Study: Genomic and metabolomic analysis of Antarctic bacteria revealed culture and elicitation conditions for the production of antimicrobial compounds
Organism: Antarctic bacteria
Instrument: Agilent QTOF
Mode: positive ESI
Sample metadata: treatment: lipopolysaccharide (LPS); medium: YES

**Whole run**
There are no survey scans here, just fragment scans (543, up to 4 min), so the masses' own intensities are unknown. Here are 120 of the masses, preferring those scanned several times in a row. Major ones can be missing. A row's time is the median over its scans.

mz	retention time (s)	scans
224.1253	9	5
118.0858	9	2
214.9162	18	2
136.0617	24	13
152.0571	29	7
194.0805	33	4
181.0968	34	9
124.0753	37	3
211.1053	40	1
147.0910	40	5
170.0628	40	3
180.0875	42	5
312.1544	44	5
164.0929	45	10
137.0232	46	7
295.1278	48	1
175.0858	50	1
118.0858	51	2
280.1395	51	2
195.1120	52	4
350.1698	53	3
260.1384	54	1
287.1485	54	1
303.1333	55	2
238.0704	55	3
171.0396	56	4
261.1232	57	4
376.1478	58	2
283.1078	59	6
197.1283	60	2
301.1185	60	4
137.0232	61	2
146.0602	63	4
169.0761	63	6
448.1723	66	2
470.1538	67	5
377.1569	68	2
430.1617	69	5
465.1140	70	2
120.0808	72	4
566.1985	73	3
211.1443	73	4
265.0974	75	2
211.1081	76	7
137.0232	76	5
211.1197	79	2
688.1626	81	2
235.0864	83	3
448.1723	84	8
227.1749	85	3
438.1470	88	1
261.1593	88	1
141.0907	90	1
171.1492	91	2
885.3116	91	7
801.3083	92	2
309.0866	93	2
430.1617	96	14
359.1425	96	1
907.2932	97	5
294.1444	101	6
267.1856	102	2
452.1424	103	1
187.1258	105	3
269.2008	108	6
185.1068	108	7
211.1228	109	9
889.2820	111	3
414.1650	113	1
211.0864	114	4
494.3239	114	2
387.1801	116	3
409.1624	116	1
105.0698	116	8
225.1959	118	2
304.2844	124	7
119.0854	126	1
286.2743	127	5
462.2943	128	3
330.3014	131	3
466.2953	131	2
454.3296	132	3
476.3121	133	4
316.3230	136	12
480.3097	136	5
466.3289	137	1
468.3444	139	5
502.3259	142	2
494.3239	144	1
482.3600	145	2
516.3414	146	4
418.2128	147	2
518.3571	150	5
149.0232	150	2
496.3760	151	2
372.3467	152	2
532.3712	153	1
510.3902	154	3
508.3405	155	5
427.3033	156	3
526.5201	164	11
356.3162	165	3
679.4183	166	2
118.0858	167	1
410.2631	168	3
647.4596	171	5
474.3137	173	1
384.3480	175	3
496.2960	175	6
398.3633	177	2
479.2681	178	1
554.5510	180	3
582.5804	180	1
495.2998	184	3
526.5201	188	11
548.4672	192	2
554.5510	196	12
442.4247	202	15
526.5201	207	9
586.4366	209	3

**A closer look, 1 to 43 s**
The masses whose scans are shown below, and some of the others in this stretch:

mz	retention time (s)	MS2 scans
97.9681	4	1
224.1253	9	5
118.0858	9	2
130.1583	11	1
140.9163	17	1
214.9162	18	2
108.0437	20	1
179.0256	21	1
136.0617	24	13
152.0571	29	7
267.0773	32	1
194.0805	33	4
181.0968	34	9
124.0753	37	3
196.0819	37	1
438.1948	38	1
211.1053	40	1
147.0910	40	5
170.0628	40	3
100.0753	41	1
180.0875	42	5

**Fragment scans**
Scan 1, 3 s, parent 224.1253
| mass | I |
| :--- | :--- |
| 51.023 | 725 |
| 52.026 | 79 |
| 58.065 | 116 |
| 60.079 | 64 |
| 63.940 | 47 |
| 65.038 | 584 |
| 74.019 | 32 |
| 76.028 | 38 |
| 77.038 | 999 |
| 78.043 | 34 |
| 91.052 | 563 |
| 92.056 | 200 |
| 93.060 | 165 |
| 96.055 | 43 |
Best ion formula, uncertain: C12H18NO3+. A better scan would help confirm this. Estimated probability 0.74.
Fragment ions: 77.038 = C6H5+; 65.038 = C5H5+; 60.079 = C3H10N+; 58.065 = C3H8N+; 51.023 = C4H3+

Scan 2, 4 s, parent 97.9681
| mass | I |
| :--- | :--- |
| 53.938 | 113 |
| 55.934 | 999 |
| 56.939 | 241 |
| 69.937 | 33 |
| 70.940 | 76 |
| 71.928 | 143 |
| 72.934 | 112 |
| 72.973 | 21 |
Reads as inorganic or metal-containing ion. Estimated probability 0.80.

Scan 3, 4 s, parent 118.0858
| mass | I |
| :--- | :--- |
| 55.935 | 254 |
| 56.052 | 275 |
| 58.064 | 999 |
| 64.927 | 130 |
The ion is C5H12NO2+. A better scan would help confirm this. Estimated probability 0.96.
Fragment ions: 58.064 = C3H8N+ (C2H4O2 lost)

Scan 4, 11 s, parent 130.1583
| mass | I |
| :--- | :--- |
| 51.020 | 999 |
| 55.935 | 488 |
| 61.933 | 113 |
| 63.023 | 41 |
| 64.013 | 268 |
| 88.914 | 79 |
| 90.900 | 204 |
Best ion formula, uncertain: C8H20N+. A better scan would help confirm this. Some main peaks are unassigned, so the spectrum may be mixed.

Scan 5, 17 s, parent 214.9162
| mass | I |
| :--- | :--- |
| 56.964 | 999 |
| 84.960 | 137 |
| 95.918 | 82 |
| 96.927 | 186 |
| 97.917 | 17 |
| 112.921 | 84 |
Reads as inorganic or metal-containing ion. Estimated probability 0.80.

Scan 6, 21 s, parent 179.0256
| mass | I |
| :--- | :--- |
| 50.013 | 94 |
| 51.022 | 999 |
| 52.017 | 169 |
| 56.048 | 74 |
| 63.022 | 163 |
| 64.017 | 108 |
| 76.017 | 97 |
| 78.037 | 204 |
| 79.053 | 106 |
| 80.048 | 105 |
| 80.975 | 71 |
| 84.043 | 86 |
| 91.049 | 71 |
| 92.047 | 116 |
Low-mass fragments fit 52.017 C3H2N+. Tentative formulas, best first: C8H7N2OS+ 0.17. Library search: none.

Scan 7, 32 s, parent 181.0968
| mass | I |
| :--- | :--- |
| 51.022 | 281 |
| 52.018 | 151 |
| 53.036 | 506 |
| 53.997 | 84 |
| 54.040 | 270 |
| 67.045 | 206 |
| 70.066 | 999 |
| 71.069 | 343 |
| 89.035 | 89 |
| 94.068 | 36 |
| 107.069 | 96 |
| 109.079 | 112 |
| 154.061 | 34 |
The ion is C9H13N2O2+. A better scan would help confirm this. Some main peaks are unassigned, so the spectrum may be mixed.

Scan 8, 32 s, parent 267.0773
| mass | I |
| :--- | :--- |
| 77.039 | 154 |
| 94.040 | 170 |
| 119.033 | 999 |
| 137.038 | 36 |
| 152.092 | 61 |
Best ion formula, uncertain: C15H11N2O3+. A better scan would help confirm this. Some main peaks are unassigned, so the spectrum may be mixed.

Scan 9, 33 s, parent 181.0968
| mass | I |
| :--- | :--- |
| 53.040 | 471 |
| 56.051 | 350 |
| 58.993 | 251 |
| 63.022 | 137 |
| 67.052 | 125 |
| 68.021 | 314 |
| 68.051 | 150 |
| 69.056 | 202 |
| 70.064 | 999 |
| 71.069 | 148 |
Best ion formula, uncertain: C9H13N2O2+. Estimated probability 0.65.
Fragment ions: 70.064 = C4H8N+; 63.022 = C5H3+; 53.040 = C4H5+

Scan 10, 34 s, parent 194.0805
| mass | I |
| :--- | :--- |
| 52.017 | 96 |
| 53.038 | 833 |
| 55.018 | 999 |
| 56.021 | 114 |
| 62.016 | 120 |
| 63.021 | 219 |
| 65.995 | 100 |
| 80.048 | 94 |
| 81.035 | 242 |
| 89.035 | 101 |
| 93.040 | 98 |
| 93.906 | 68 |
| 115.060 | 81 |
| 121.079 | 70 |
Best ion formula, uncertain: C10H12NO3+. A better scan would help confirm this. Estimated probability 0.73.
Fragment ions: 80.048 = C5H6N+; 55.018 = C3H3O+; 53.038 = C4H5+; 52.017 = C3H2N+

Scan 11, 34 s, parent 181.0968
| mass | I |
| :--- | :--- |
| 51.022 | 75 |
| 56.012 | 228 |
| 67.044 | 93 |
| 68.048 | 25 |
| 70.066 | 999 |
Best ion formula, uncertain: C9H13N2O2+. Estimated probability 0.87.
Fragment ions: 70.066 = C4H8N+; 56.012 = C2H2NO+; 51.022 = C4H3+

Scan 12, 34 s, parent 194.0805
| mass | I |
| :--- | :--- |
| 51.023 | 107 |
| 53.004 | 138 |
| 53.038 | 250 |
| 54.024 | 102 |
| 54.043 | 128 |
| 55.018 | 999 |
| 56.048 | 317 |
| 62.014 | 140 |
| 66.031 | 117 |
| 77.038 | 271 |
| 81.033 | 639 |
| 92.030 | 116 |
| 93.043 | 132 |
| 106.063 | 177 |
Best ion formula, uncertain: C10H12NO3+. Estimated probability 0.75.
Fragment ions: 81.033 = C5H5O+; 77.038 = C6H5+; 56.048 = C3H6N+; 55.018 = C3H3O+; 53.038 = C4H5+; 53.004 = C3HO+; 51.023 = C4H3+
Structure candidates for C10H11NO3 [M+H]+, most likely first: N,N-bis(3-methylfuran-2-yl)hydroxylamine, Cc1ccoc1N(O)c1occc1C: 0.11; not listed: 0.89

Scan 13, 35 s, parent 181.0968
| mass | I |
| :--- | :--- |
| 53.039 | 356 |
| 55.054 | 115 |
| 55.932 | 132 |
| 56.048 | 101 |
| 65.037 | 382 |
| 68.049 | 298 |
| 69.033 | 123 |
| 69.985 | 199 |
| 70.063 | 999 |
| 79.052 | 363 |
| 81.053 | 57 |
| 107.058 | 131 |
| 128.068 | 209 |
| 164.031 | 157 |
Best ion formula, uncertain: C9H13N2O2+. Estimated probability 0.68.
Fragment ions: 70.063 = C4H8N+; 69.033 = C4H5O+; 68.049 = C4H6N+; 65.037 = C5H5+; 56.048 = C3H6N+; 55.054 = C4H7+; 53.039 = C4H5+

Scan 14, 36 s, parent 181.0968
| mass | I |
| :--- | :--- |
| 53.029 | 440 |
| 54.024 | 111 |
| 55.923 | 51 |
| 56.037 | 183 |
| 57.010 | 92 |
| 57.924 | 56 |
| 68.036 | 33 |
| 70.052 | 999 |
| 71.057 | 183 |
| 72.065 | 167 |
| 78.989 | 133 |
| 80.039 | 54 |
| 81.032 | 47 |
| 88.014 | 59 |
Best ion formula, uncertain: C9H13N2O2+. A better scan would help confirm this. Estimated probability 0.84.
Fragment ions: 81.032 = C5H5O+

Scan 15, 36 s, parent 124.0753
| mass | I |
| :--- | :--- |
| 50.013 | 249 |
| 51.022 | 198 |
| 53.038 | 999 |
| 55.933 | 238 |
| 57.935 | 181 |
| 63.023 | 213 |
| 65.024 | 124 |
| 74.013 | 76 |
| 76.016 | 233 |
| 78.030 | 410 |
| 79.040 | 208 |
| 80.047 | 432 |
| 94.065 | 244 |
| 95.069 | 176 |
Likely formula C7H9NO ([M+H]+, ion C7H10NO+). A better scan would help confirm this. Estimated probability 0.91.
Fragment ions: 94.065 = C6H8N+ (CH2O lost); 63.023 = C5H3+ (C2H7NO lost); 53.038 = C4H5+ (C3H5NO lost); 51.022 = C4H3+ (C3H7NO lost)

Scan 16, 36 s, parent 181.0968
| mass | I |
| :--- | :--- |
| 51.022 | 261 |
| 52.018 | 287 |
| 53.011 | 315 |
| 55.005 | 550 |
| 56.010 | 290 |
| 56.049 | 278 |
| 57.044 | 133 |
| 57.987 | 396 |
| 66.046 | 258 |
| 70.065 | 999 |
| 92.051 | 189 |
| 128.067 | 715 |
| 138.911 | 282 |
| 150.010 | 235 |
The ion is C9H13N2O2+. A better scan would help confirm this. Estimated probability 0.93.
Fragment ions: 92.051 = C6H6N+ (C3H7NO2 lost); 70.065 = C4H8N+; 57.044 = C2H5N2+; 56.049 = C3H6N+; 52.018 = C3H2N+; 51.022 = C4H3+

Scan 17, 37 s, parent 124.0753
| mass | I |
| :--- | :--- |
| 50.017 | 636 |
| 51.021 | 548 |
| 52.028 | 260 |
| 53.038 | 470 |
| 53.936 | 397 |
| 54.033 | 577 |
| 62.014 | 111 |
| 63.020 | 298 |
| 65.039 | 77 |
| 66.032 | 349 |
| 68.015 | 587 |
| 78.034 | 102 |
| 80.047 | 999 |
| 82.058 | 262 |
Likely formula C7H9NO ([M+H]+, ion C7H10NO+). Some main peaks are unassigned, so the spectrum may be mixed.

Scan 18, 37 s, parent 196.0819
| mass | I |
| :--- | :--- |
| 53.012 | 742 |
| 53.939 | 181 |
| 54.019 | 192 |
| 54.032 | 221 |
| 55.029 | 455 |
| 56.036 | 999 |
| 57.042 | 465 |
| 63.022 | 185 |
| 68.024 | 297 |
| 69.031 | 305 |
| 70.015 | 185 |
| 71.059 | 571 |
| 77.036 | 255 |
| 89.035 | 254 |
Tentative formulas, best first: C7H10N5O2+ 0.63. Top candidate: [M+H]+ of C7H9N5O2. Under C7H10N5O2+: assigned ions: 89.035 C2H5N2O2+, 71.059 C3H7N2+, 55.029 C2H3N2+, 54.032 C3H4N+, 53.012 C2HN2+. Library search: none.

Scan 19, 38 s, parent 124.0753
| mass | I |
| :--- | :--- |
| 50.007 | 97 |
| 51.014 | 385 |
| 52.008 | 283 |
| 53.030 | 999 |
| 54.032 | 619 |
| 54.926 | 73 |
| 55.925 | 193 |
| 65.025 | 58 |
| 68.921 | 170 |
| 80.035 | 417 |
The ion is C7H10NO+. A better scan would help confirm this. Some main peaks are unassigned, so the spectrum may be mixed.

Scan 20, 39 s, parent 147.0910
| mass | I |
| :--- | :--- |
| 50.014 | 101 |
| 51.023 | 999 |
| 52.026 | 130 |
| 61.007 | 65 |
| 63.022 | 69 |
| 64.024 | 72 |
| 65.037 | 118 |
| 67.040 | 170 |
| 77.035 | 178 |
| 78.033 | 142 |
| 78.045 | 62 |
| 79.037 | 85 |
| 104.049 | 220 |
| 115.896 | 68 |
[M+H]+ of C9H10N2; best candidate, uncertain: Dimethylbenzimidazole, Cc1cc2nc[nH]c2cc1C. Estimated probability 0.51.
Fragment ions: 104.049 = C7H6N+ (C2H5N lost); 78.033 = C5H4N+ (C4H7N lost); 65.037 = C5H5+ (C4H6N2 lost); 63.022 = C5H3+ (C4H8N2 lost); 51.023 = C4H3+ (C5H8N2 lost)
Structure candidates for C9H10N2 [M+H]+, most likely first: Dimethylbenzimidazole, Cc1cc2nc[nH]c2cc1C: 0.51; 1,3-Dimethylpyrrolo[1,2-a]pyrazine, Cc1cn2cccc2c(C)n1: 0.06; 3,4-Dimethylpyrrolo[1,2-a]pyrazine, Cc1ncc2cccn2c1C: 0.05; not listed: 0.38

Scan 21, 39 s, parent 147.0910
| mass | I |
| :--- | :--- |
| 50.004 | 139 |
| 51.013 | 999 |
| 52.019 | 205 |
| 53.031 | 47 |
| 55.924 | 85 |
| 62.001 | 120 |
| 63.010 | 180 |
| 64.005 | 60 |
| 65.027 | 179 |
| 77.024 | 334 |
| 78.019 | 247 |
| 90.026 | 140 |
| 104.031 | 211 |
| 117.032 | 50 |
Best ion formula, uncertain: C9H11N2+. Another ion of the same compound would help confirm this. Some main peaks are unassigned, so the spectrum may be mixed.

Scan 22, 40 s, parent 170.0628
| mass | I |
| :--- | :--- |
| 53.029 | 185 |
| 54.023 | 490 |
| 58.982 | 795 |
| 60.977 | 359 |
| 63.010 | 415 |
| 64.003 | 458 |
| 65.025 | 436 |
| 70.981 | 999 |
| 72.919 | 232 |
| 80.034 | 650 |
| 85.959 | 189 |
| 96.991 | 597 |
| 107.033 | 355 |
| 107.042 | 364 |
Best ion formula, uncertain: C8H12NOS+. A better scan would help confirm this. Some main peaks are unassigned, so the spectrum may be mixed.

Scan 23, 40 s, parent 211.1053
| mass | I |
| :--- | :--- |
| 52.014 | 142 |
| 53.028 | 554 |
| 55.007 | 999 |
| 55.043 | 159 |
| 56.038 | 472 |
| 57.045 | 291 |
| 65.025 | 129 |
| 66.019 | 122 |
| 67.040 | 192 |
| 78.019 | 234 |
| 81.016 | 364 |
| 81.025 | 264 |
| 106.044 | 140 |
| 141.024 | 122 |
Best ion formula, uncertain: C10H15N2O3+. A better scan would help confirm this.

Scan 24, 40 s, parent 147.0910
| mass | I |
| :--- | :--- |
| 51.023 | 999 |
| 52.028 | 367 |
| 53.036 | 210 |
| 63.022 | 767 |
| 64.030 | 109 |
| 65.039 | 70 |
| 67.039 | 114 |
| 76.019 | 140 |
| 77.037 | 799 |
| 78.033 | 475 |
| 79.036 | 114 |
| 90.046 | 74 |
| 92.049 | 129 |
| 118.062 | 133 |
[M+H]+ of C9H10N2; best candidate, uncertain: Dimethylbenzimidazole, Cc1cc2nc[nH]c2cc1C. Estimated probability 0.50.
Fragment ions: 92.049 = C6H6N+ (C3H5N lost); 78.033 = C5H4N+ (C4H7N lost); 77.037 = C6H5+ (C3H6N2 lost); 65.039 = C5H5+ (C4H6N2 lost); 63.022 = C5H3+ (C4H8N2 lost); 51.023 = C4H3+ (C5H8N2 lost)
Structure candidates for C9H10N2 [M+H]+, most likely first: Dimethylbenzimidazole, Cc1cc2nc[nH]c2cc1C: 0.50; 1,3-Dimethylpyrrolo[1,2-a]pyrazine, Cc1cn2cccc2c(C)n1: 0.06; 3,4-Dimethylpyrrolo[1,2-a]pyrazine, Cc1ncc2cccn2c1C: 0.05; not listed: 0.39

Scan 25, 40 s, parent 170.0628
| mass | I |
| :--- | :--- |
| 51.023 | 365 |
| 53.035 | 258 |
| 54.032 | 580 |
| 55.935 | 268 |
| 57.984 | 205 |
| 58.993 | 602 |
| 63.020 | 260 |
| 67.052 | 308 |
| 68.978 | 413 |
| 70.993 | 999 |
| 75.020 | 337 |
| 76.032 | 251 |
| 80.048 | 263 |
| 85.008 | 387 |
Likely formula C8H11NOS ([M+H]+, ion C8H12NOS+). Some main peaks are unassigned, so the spectrum may be mixed.

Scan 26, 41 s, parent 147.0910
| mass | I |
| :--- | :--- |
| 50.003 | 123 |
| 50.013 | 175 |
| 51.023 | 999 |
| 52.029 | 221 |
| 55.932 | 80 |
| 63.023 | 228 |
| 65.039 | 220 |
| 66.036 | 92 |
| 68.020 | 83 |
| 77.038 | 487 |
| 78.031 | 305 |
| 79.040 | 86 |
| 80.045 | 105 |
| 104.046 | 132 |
[M+H]+ of C9H10N2; best candidate, uncertain: Dimethylbenzimidazole, Cc1cc2nc[nH]c2cc1C. Estimated probability 0.51.
Fragment ions: 77.038 = C6H5+ (C3H6N2 lost); 65.039 = C5H5+ (C4H6N2 lost); 63.023 = C5H3+ (C4H8N2 lost); 51.023 = C4H3+ (C5H8N2 lost); 50.003 = C3N+ (C6H11N lost)
Structure candidates for C9H10N2 [M+H]+, most likely first: Dimethylbenzimidazole, Cc1cc2nc[nH]c2cc1C: 0.51; 1,3-Dimethylpyrrolo[1,2-a]pyrazine, Cc1cn2cccc2c(C)n1: 0.06; 3,4-Dimethylpyrrolo[1,2-a]pyrazine, Cc1ncc2cccn2c1C: 0.05; not listed: 0.38

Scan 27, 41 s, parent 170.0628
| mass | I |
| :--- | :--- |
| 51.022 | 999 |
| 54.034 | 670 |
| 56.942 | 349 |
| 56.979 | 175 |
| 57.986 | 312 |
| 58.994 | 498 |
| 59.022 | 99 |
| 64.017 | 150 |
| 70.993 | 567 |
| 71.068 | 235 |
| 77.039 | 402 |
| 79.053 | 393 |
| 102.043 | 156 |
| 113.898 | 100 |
Likely formula C8H11NOS ([M+H]+, ion C8H12NOS+). Estimated probability 0.85.
Fragment ions: 79.053 = C6H7+ (C2H5NOS lost); 77.039 = C6H5+ (C2H7NOS lost); 64.017 = C4H2N+; 58.994 = C2H3S+; 56.979 = C2HS+; 54.034 = C3H4N+; 51.022 = C4H3+

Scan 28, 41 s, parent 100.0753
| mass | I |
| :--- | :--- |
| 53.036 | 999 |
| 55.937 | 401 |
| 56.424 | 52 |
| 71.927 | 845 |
Best ion formula, uncertain: C5H10NO+. Some main peaks are unassigned, so the spectrum may be mixed.

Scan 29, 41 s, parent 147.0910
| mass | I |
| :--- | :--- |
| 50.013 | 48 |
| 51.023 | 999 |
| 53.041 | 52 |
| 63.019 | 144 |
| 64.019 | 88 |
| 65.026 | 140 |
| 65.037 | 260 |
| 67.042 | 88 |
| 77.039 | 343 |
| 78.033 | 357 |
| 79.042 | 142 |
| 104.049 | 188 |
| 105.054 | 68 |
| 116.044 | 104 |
[M+H]+ of C9H10N2; best candidate, uncertain: Dimethylbenzimidazole, Cc1cc2nc[nH]c2cc1C. Estimated probability 0.50.
Fragment ions: 104.049 = C7H6N+ (C2H5N lost); 78.033 = C5H4N+ (C4H7N lost); 77.039 = C6H5+ (C3H6N2 lost); 65.037 = C5H5+ (C4H6N2 lost); 64.019 = C4H2N+ (C5H9N lost); 51.023 = C4H3+ (C5H8N2 lost)
Structure candidates for C9H10N2 [M+H]+, most likely first: Dimethylbenzimidazole, Cc1cc2nc[nH]c2cc1C: 0.50; 1,3-Dimethylpyrrolo[1,2-a]pyrazine, Cc1cn2cccc2c(C)n1: 0.06; 3,4-Dimethylpyrrolo[1,2-a]pyrazine, Cc1ncc2cccn2c1C: 0.05; not listed: 0.39

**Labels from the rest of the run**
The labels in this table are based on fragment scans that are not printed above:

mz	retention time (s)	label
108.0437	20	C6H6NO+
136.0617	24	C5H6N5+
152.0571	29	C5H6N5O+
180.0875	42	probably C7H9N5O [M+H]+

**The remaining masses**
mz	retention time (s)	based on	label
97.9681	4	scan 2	probably an inorganic or metal-containing ion
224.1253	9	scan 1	tentatively C12H18NO3+
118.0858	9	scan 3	probably C5H12NO2+
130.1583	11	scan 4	tentatively C8H20N+ (the spectrum may be mixed)
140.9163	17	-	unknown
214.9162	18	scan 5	probably an inorganic or metal-containing ion
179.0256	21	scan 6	unknown
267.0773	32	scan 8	tentatively C15H11N2O3+ (the spectrum may be mixed)
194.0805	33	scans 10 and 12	tentatively C10H12NO3+
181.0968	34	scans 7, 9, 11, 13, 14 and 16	probably C9H13N2O2+ (the spectrum may be mixed)
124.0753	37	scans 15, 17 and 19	probably C7H9NO [M+H]+
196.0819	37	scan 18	unknown
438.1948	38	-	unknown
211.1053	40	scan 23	tentatively C10H15N2O3+
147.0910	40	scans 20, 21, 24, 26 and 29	tentatively Dimethylbenzimidazole, C9H10N2 [M+H]+
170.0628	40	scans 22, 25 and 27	probably C8H11NOS [M+H]+ (the spectrum may be mixed)
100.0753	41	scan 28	tentatively C5H10NO+ (the spectrum may be mixed)